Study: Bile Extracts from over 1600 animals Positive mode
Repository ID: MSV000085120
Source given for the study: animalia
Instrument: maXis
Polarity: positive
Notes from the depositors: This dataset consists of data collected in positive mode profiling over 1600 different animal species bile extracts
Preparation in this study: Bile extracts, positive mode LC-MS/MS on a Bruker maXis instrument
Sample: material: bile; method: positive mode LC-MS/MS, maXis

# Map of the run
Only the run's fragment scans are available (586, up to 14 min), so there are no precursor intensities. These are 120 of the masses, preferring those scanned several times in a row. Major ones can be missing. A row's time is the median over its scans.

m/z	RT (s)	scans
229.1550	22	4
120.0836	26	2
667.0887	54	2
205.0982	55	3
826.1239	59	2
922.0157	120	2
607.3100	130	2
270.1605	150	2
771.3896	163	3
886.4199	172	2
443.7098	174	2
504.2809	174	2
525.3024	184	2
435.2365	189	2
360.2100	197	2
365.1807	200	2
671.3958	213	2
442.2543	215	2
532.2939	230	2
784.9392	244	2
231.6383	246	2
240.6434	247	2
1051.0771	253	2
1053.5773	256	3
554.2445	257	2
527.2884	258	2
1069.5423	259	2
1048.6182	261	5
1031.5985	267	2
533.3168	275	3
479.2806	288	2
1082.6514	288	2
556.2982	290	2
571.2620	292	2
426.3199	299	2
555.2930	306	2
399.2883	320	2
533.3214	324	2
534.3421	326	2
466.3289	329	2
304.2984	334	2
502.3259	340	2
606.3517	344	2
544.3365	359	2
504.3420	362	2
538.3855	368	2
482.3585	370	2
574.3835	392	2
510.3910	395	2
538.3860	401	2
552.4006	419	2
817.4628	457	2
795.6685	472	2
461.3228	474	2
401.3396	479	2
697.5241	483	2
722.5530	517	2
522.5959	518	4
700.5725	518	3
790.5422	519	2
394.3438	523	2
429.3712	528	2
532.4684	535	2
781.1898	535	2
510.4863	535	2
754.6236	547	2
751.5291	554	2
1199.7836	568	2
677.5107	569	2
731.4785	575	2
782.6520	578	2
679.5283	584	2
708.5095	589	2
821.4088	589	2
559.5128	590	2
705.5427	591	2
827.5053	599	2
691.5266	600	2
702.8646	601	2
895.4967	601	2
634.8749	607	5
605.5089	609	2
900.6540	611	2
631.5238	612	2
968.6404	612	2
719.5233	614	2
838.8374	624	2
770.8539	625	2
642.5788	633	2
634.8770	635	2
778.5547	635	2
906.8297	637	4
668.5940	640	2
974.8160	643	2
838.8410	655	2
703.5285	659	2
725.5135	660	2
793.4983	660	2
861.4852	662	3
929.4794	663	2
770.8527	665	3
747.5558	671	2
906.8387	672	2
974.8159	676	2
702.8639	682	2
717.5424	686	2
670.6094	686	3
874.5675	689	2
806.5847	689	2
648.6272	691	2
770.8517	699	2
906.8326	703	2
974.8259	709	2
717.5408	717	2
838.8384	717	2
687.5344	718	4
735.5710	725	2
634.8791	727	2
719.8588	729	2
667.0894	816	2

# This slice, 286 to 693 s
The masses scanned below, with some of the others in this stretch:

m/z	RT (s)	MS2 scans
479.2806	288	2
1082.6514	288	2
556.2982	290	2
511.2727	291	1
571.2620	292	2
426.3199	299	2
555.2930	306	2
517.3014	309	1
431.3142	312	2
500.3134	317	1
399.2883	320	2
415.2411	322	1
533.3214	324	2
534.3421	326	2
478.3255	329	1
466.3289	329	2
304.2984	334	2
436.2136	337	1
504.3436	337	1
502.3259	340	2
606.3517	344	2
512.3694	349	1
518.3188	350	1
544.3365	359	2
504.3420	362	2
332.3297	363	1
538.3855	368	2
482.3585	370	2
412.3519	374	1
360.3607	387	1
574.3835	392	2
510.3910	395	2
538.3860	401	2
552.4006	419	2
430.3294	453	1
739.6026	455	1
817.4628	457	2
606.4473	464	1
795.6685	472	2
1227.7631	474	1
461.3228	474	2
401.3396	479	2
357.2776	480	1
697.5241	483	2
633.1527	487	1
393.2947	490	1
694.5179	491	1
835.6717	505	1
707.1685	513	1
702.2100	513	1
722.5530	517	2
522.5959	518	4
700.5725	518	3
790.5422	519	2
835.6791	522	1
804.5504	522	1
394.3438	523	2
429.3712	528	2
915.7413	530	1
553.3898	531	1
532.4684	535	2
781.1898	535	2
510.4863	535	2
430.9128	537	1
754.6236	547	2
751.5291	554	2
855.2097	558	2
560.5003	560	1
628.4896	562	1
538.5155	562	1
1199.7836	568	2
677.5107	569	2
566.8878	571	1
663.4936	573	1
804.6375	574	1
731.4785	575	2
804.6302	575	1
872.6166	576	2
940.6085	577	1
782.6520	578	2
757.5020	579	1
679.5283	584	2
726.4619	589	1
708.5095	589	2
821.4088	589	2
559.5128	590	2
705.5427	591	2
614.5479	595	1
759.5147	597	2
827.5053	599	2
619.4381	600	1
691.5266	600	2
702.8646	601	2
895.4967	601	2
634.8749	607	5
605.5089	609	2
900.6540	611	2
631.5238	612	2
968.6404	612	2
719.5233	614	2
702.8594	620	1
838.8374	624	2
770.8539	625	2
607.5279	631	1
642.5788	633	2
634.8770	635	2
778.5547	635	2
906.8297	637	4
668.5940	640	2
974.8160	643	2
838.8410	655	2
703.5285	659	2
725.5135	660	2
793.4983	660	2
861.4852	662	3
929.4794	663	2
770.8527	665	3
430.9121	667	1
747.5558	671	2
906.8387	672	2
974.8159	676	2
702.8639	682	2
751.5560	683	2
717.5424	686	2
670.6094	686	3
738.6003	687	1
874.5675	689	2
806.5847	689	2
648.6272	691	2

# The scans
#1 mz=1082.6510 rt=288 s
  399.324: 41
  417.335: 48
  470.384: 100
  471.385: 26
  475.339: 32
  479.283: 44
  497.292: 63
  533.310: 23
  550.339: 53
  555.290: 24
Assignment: Composition C54H100NO16S2+; not identified further. This ion alone may not settle the call.
Peaks: m/z 399.324 C27H43O2+

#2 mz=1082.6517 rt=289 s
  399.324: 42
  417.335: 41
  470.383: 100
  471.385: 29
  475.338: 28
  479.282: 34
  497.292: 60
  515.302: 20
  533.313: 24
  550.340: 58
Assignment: Composition C54H100NO16S2+; not identified further. This ion alone may not settle the call.
Peaks: m/z 417.335 C27H45O3+; m/z 399.324 C27H43O2+

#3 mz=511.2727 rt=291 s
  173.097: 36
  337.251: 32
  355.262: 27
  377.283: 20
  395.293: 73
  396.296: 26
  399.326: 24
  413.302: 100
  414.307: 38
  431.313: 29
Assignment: Composition C27H43O7S+; not identified further. Class: Steroids and steroid derivatives.
Peaks: m/z 431.313 C27H43O4+; m/z 413.302 C27H41O3+; m/z 355.262 C24H35O2+; m/z 337.251 C24H33O+; m/z 173.097 C12H13O+

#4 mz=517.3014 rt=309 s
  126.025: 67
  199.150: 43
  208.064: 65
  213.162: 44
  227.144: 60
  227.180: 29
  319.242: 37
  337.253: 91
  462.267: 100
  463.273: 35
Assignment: Likely Taurocholic acid, CC(CCC(=O)NCCS(=O)(=O)O)C1CCC2C3C(O)CC4CC(O)CCC4(C)C3CC(O)C12C or a close isomer (C26H45NO7S, [M+H]+). Class: Steroids and steroid derivatives. The selected precursor is its M+1 isotope peak.

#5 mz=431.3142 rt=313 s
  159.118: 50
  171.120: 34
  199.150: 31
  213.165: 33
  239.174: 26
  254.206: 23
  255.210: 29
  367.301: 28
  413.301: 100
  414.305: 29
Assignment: Composition C27H43O4+; not identified further.
Peaks: m/z 413.301 C27H41O3+; m/z 367.301 C26H39O+; m/z 255.210 C19H27+; m/z 213.165 C16H21+; m/z 199.150 C15H19+; m/z 159.118 C12H15+

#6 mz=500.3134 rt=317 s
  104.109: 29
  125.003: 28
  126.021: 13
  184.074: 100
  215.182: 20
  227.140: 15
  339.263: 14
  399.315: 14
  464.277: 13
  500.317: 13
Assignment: A weak lead: LPC 18:3, C26H48NO7P, [M+H-H2O]+.
Peaks: m/z 500.317 precursor; m/z 339.263 C17H40O4P+; m/z 227.140 C9H24O4P+; m/z 104.109 C5H14NO+

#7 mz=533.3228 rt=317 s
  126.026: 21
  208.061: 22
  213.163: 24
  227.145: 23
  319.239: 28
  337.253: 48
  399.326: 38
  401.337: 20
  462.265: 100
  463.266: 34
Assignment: Taurocholic acid, CC(CCC(=O)NCCS(=O)(=O)O)C1CCC2C3C(O)CC4CC(O)CCC4(C)C3CC(O)C12C or a close isomer (C26H45NO7S, [M+NH4]+).
Structure candidates for C26H45NO7S [M+NH4]+, most likely first: Taurocholic acid, CC(CCC(=O)NCCS(=O)(=O)O)C1CCC2C3C(O)CC4CC(O)CCC4(C)C3CC(O)C12C 0.48; CC(CCC(=O)NCCS(=O)(=O)O)C1CCC2C3(O)CCC4CC(O)CCC4(C)C3CC(O)C12C 0.15; CC1CC(O)CC2CC(O)C3C(CC(O)C4(C)C(C(C)CCC(=O)NCCS(=O)(=O)O)CCC34)C12 0.04; not listed 0.33
Peaks: m/z 462.265 C26H40NO4S+; m/z 401.337 C22H45N2O4+; m/z 213.163 C16H21+; m/z 208.061 C10H10NO4+

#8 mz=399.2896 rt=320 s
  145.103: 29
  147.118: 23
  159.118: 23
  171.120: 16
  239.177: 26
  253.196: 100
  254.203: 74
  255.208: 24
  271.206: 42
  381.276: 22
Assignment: Likely formula C26H42O5 ([M+H-2H2O]+, ion C26H39O3+). Class: Steroids and steroid derivatives.
Peaks: m/z 381.276 C26H37O2+; m/z 271.206 C19H27O+; m/z 253.196 C19H25+; m/z 239.177 C18H23+; m/z 159.118 C12H15+; m/z 147.118 C11H15+

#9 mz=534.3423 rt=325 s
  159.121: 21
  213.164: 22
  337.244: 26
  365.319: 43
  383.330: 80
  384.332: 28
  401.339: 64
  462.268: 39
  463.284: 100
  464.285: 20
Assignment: Composition C27H52NO7S+; not identified further.
Peaks: m/z 463.284 C27H43O4S+; m/z 383.330 C24H47OS+; m/z 213.164 C16H21+; m/z 159.121 C9H19S+

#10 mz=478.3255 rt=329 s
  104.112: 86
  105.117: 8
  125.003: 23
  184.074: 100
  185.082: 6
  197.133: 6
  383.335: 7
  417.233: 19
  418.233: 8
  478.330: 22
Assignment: Composition C24H49NO6P+; not identified further. A better scan would help confirm this.
Peaks: m/z 478.330 precursor; m/z 197.133 C15H17+

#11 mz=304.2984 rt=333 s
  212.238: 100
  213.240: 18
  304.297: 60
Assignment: Benzododecinium, CCCCCCCCCCCC[N+](C)(C)Cc1ccccc1 or a close isomer (C21H38N, [M]+).
Peaks: m/z 304.297 precursor; m/z 212.238 C14H30N+

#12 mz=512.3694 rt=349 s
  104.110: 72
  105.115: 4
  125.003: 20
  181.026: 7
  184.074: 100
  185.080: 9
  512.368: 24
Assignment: Composition C25H55NO7P+; not identified further. Class: Glycerophospholipids.
Peaks: m/z 512.368 precursor; m/z 181.026 C5H10O5P+

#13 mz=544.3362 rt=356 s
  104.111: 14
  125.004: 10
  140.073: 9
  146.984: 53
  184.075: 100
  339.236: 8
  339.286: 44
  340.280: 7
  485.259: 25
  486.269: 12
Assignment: Composition C26H52NNaO7P+; not identified further. Class: Glycerophospholipids.
Peaks: m/z 485.259 C23H43NaO7P+; m/z 146.984 C4H4O4P+

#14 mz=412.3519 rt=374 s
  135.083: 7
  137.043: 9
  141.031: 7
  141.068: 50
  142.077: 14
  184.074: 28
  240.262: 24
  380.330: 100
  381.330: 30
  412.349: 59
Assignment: Formula candidates: C23H46N3O3+ 0.16. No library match.

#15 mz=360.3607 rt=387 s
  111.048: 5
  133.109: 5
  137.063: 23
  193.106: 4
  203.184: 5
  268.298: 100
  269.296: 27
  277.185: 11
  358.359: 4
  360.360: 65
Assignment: Tentatively Cetalkonium, CCCCCCCCCCCCCCCC[N+](C)(C)Cc1ccccc1 or a related isomer (C25H46N, [M]+).
Peaks: m/z 360.360 precursor; m/z 268.298 C18H38N+

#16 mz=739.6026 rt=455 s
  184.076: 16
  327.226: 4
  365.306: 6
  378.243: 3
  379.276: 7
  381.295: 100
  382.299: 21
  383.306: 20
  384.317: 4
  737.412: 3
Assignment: Composition C42H84NaO8+; not identified further. A better scan would help confirm this.
Peaks: m/z 381.295 C21H42NaO4+

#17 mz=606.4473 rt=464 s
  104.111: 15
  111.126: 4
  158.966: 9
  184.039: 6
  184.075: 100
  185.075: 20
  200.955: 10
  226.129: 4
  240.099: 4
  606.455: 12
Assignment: Likely formula C32H64NO7P ([M+H]+, ion C32H65NO7P+). Class: Glycerophospholipids.
Peaks: m/z 606.455 precursor; m/z 240.099 C8H19NO5P+

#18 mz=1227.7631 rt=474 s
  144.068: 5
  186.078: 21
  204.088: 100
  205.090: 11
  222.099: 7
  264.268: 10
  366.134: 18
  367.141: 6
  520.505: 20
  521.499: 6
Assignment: Tentatively CCCCCCCCCCCCCC=CC(O)C(COC1OC(CO)C(OC2OC(COC3OC(CO)C(O)C(O)C3NC(C)=O)C(O)C(OC3OC(CO)C(O)C(O)C3O)C2O)C(O)C1O)NC(=O)CCCCCCCCCCCCCCC or a related isomer (C60H110N2O23, [M+H]+). Class: Sphingolipids. A better scan would help confirm this.
Peaks: m/z 366.134 C21H20NO5+; m/z 264.268 C18H34N+; m/z 204.088 C8H14NO5+

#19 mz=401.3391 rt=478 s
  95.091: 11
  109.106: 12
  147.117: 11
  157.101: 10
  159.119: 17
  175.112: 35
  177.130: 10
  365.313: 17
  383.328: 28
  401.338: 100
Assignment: Composition C27H45O2+; not identified further.

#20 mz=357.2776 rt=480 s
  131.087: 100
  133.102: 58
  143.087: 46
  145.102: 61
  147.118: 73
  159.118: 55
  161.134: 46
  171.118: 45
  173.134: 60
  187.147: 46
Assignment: Formula candidates: C24H37O2+ 0.67. Under C24H37O2+: assigned ions: 187.147 C14H19+, 173.134 C13H17+, 171.118 C13H15+, 161.134 C12H17+, 159.118 C12H15+, 147.118 C11H15+, 145.102 C11H13+, 143.087 C11H11+, 133.102 C10H13+, 131.087 C10H11+. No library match.

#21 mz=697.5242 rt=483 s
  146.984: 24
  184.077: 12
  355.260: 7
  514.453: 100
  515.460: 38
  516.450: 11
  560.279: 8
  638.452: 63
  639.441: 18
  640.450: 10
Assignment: Likely formula C37H75N2O6P ([M+Na]+, ion C37H75N2NaO6P+).
Peaks: m/z 639.441 C33H65N2NaO6P+; m/z 638.452 C34H66NNaO6P+; m/z 184.077 C12H10NO+; m/z 146.984 C4H4O4P+

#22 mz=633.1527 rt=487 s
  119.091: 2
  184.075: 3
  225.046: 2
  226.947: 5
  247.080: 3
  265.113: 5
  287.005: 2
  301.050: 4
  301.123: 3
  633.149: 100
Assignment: Reads as siloxane background ion. A better scan would help confirm this.

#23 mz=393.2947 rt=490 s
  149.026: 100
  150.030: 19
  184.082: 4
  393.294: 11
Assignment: Best ion formula, uncertain: C22H42NaO4+. A better scan would help confirm this. Much of the strong signal is not assigned to this ion.

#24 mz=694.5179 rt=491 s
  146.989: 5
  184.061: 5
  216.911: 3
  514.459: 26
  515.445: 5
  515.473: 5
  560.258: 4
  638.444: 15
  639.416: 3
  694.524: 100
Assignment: Likely formula C38H73NO8 ([M+Na]+, ion C38H73NNaO8+). A better scan would help confirm this.
Peaks: m/z 694.524 precursor; m/z 515.473 C31H63O5+; m/z 515.445 C32H60NaO3+; m/z 514.459 C32H61NNaO2+; m/z 184.061 C8H10NO4+

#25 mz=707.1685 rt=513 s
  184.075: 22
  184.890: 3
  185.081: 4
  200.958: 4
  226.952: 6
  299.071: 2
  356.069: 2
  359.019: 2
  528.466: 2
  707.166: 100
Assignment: Reads as siloxane background ion. A better scan would help confirm this.

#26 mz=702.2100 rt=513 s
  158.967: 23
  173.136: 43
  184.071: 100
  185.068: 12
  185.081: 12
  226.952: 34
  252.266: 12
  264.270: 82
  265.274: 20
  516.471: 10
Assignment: Reads as siloxane background ion. A better scan would help confirm this.

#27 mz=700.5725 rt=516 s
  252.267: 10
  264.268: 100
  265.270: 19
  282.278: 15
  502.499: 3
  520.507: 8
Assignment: hexosylceramide; HexCer 18:1;O2/16:0; C40H77NO8; [M+H]+. Double-bond positions are not determined.
Peaks: m/z 520.507 C34H66NO2+; m/z 282.278 C18H36NO+; m/z 264.268 C18H34N+; m/z 252.267 C17H34N+

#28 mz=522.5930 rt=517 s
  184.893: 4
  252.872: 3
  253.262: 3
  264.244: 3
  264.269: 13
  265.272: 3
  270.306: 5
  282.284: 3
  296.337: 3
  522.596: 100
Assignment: Best ion formula, uncertain: C36H76N+. A better scan would help confirm this.

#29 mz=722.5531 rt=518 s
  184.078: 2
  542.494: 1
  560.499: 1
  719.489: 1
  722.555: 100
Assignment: Appears at about the same time as scan 27, and the two masses fit one molecule, C40H77NO8, as [M+H]+ there and [M+Na]+ here. The ion is then C40H77NNaO8+.

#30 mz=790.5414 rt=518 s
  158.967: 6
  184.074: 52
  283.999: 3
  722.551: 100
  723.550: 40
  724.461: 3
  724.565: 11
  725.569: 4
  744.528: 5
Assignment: Best ion formula, uncertain: C45H77NO8P+.
Peaks: m/z 744.528 C44H75NO6P+

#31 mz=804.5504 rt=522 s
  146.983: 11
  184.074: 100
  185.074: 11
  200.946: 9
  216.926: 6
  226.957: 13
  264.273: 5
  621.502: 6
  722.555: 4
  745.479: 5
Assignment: Probably PC 38:6;O, C46H80NO9P, as [M+H-H2O]+.
Peaks: m/z 745.479 C43H70O8P+; m/z 146.983 C4H4O4P+

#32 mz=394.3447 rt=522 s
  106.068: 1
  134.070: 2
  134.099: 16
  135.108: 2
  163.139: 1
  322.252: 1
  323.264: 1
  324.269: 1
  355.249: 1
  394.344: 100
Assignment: Composition C28H44N+; not identified further. A better scan would help confirm this.

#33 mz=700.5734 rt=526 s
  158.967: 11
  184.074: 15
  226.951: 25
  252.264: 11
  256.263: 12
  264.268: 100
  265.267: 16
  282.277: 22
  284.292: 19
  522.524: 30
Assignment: Fragments are those of a hexosylceramide. Mass fits HexCer 18:1;O2/16:0, C40H77NO8, as [M+H]+.
Peaks: m/z 522.524 C34H68NO2+; m/z 284.292 C18H38NO+; m/z 282.277 C18H36NO+; m/z 264.268 C18H34N+; m/z 256.263 C16H34NO+

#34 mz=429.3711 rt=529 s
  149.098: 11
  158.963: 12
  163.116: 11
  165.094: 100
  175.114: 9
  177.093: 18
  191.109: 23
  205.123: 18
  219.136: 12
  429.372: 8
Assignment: Composition C29H49O2+; not identified further. A better scan would help confirm this. Much of the strong signal is not assigned to this ion.

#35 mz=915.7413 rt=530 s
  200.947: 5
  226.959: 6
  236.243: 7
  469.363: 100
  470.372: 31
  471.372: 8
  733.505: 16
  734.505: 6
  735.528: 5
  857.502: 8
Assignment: Best ion formula, uncertain: C58H100NaO6+. A better scan would help confirm this.
Peaks: m/z 471.372 C27H51O6+

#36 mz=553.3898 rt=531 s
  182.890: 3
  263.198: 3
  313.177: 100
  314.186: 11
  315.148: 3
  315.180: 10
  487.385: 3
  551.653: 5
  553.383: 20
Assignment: Composition C30H58NaO5S+; not identified further. This ion alone may not settle the call. Much of the strong signal is not assigned to this ion.

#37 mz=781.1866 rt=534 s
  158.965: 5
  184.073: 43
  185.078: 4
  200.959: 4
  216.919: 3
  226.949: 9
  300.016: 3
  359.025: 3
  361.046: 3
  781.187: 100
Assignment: Reads as siloxane background ion. A better scan would help confirm this.

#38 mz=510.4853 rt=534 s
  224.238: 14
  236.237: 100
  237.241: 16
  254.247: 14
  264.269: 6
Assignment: Probably Cer 32:1;O2, C32H63NO3, as [M+H]+.
Peaks: m/z 264.269 C18H34N+; m/z 254.247 C16H32NO+; m/z 236.237 C16H30N+; m/z 224.238 C15H30N+

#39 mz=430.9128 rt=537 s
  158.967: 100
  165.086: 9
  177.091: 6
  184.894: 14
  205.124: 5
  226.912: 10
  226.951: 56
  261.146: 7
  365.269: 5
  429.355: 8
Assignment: Reads as salt cluster ion.

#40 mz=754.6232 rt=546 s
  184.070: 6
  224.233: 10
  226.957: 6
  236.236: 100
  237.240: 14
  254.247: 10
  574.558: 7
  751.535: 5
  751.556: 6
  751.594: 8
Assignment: Best ion formula, uncertain: C44H84NO8+.
Peaks: m/z 574.558 C38H72NO2+; m/z 254.247 C16H32NO+; m/z 236.236 C16H30N+

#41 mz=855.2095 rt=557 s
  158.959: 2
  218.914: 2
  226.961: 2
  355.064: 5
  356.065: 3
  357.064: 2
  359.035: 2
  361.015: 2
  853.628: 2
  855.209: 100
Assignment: Best ion formula, uncertain: C42H40NaO18+.

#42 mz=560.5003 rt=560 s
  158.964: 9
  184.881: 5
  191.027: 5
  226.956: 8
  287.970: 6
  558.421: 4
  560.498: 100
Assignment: Reads as inorganic or metal-containing ion. A better scan would help confirm this.

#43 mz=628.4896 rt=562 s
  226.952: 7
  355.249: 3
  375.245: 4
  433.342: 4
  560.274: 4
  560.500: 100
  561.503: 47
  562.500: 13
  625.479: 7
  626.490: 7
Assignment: Best ion formula, uncertain: C37H67NNaO5+. This ion alone may not settle the call.

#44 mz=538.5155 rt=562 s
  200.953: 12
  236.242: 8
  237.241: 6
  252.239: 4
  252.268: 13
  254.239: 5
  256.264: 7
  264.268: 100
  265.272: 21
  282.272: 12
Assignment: Probably Cer 34:1;O2, C34H67NO3, as [M+H]+. A better scan would help confirm this.
Peaks: m/z 264.268 C18H34N+; m/z 256.264 C16H34NO+; m/z 252.268 C17H34N+

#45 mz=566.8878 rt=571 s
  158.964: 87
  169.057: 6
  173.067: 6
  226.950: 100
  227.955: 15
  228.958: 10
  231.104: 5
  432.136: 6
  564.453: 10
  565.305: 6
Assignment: Reads as salt cluster ion.

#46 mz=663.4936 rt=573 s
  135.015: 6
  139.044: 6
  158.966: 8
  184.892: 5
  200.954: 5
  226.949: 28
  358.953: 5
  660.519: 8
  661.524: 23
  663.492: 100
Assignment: Best ion formula, uncertain: C36H72O8P+. A better scan would help confirm this.

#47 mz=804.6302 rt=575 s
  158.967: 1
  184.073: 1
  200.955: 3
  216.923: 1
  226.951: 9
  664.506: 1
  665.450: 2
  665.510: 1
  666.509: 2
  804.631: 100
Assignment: Composition C46H87NNaO8+; not identified further. This ion alone may not settle the call.

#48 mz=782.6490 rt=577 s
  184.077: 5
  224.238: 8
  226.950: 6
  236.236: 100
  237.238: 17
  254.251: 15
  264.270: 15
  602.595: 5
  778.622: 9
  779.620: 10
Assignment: Probably HexCer 40:2;O2, C46H87NO8, as [M+H]+.
Peaks: m/z 264.270 C18H34N+; m/z 236.236 C16H30N+; m/z 224.238 C15H30N+; m/z 184.077 C12H10NO+

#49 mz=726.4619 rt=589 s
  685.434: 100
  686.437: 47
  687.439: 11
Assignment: Formula candidates: C35H68NO14+ 0.10. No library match.

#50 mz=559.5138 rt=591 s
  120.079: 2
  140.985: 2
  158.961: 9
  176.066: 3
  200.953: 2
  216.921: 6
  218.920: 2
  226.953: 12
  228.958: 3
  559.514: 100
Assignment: Reads as inorganic or metal-containing ion.

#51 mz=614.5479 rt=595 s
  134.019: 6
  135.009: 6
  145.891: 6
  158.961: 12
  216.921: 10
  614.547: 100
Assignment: Composition C38H73NNaO3+; not identified further. This ion alone may not settle the call.

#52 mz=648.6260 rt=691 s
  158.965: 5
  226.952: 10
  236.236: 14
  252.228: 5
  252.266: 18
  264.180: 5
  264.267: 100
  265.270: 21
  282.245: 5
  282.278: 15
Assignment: Lipid: Cer 18:1;O2/24:1 (C42H81NO3, [M+H]+). Double-bond positions are not determined.
Peaks: m/z 282.278 C18H36NO+; m/z 282.245 C17H32NO2+; m/z 264.267 C18H34N+; m/z 252.266 C17H34N+; m/z 236.236 C16H30N+

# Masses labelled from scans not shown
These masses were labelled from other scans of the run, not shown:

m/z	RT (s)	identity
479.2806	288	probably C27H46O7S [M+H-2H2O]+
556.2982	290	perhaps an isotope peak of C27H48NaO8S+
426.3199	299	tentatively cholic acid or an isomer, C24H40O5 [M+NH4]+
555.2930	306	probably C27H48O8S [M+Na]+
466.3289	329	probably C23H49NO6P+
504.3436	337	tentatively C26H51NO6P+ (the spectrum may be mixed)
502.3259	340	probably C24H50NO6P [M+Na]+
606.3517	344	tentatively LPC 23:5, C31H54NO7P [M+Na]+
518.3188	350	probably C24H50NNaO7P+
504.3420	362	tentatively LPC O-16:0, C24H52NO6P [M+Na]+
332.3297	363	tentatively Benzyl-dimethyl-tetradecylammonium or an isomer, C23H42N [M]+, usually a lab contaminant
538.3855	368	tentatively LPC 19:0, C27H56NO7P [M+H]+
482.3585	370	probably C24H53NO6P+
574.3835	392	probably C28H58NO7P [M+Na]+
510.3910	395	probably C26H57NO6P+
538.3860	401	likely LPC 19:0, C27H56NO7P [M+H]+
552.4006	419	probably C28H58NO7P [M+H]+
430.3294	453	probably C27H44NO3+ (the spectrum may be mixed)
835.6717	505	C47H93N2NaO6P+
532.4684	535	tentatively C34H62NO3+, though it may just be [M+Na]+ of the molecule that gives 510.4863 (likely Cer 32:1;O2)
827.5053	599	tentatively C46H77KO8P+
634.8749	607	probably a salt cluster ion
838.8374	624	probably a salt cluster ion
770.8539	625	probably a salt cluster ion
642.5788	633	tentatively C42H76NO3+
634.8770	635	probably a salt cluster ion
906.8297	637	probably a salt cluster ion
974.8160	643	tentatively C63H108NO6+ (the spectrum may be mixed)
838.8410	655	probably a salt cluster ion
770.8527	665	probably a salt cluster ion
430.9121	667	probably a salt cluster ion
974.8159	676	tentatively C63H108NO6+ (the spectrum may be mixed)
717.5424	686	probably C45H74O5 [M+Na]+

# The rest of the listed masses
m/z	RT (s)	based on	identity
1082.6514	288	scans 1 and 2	probably C54H100NO16S2+
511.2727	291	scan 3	C27H43O7S+
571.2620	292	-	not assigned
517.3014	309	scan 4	perhaps an isotope peak of C26H46NO7S+
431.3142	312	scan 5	C27H43O4+
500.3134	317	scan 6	tentatively LPC 18:3, C26H48NO7P [M+H-H2O]+
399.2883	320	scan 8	probably C26H42O5 [M+H-2H2O]+
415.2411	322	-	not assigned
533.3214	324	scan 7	Taurocholic acid or an isomer, C26H45NO7S [M+NH4]+
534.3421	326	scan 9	C27H52NO7S+
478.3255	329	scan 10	probably C24H49NO6P+
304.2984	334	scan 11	Benzododecinium or an isomer, C21H38N [M]+, usually a lab contaminant
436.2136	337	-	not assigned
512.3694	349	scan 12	C25H55NO7P+
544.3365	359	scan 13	C26H52NNaO7P+
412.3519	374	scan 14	not assigned
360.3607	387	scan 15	tentatively Cetalkonium or an isomer, C25H46N [M]+, usually a lab contaminant
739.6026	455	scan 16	probably C42H84NaO8+
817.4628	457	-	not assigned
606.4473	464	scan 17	probably C32H64NO7P [M+H]+
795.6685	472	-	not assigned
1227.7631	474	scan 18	tentatively CCCCCCCCCCCCCC=CC(O)C(COC1OC(CO)C(OC2OC(COC3OC(CO)C(O)C(O)C3NC(C)=O)C(O)C(OC3OC(CO)C(O)C(O)C3O)C2O)C(O)C1O)NC(=O)CCCCCCCCCCCCCCC or an isomer, C60H110N2O23 [M+H]+
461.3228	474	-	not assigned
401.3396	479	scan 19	probably C27H45O2+
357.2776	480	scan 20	not assigned
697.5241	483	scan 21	probably C37H75N2O6P [M+Na]+
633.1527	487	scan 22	probably a siloxane background ion
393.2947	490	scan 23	tentatively C22H42NaO4+ (the spectrum may be mixed)
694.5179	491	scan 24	probably C38H73NO8 [M+Na]+
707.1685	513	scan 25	probably a siloxane background ion
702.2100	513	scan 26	probably a siloxane background ion
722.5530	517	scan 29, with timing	probably [M+Na]+ of the molecule that gives 700.5725 (HexCer 18:1;O2/16:0)
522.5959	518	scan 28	tentatively C36H76N+
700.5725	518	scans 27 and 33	HexCer 18:1;O2/16:0, C40H77NO8 [M+H]+
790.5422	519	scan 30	tentatively C45H77NO8P+
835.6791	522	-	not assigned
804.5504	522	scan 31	likely PC 38:6;O, C46H80NO9P [M+H-H2O]+
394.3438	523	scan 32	probably C28H44N+
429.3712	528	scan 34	probably C29H49O2+ (the spectrum may be mixed)
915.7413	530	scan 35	tentatively C58H100NaO6+
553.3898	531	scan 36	probably C30H58NaO5S+ (the spectrum may be mixed)
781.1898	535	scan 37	probably a siloxane background ion
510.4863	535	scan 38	likely Cer 32:1;O2, C32H63NO3 [M+H]+
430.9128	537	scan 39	probably a salt cluster ion
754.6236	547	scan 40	tentatively C44H84NO8+
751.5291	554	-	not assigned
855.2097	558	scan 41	tentatively C42H40NaO18+
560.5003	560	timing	probably [M+Na]+ of the molecule that gives 538.5155 (likely Cer 34:1;O2)
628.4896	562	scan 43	tentatively C37H67NNaO5+
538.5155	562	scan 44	likely Cer 34:1;O2, C34H67NO3 [M+H]+
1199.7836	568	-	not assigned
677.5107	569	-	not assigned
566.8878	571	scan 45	probably a salt cluster ion
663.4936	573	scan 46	tentatively C36H72O8P+
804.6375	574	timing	probably [M+Na]+ of the molecule that gives 782.6520 (likely HexCer 40:2;O2)
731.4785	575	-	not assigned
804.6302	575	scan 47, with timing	probably [M+Na]+ of the molecule that gives 782.6520 (likely HexCer 40:2;O2)
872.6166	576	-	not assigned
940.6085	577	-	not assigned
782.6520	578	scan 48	likely HexCer 40:2;O2, C46H87NO8 [M+H]+
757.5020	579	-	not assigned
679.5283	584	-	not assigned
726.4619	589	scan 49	not assigned
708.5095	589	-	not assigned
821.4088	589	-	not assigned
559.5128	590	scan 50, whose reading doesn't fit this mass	not assigned
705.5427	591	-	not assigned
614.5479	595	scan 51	probably C38H73NNaO3+
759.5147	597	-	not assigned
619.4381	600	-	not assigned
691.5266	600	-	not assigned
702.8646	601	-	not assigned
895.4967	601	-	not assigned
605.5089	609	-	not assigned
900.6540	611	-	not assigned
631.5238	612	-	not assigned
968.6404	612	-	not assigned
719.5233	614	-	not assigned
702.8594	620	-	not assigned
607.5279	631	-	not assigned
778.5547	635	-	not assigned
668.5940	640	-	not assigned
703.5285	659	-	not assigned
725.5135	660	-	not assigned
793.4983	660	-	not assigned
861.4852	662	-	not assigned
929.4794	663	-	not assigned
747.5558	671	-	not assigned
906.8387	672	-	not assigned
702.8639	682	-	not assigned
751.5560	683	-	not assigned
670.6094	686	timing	probably [M+Na]+ of the molecule that gives 648.6272 (Cer 18:1;O2/24:1)
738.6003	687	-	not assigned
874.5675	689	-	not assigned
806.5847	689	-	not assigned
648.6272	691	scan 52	Cer 18:1;O2/24:1, C42H81NO3 [M+H]+

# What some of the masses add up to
- At 518 s, 2 masses probably come from one molecule, HexCer 18:1;O2/16:0 (C40H77NO8): 700.5725 [M+H]+ and 722.5530 [M+Na]+.
- At 562 s, 2 masses probably come from one molecule, likely Cer 34:1;O2 (C34H67NO3): 538.5155 [M+H]+ and 560.5003 [M+Na]+.
- At 578 s, 3 masses probably come from one molecule, likely HexCer 40:2;O2 (C46H87NO8): 782.6520 [M+H]+, 804.6302 [M+Na]+ and 804.6375 [M+Na]+.
- At 691 s, 2 masses probably come from one molecule, Cer 18:1;O2/24:1 (C42H81NO3): 648.6272 [M+H]+ and 670.6094 [M+Na]+.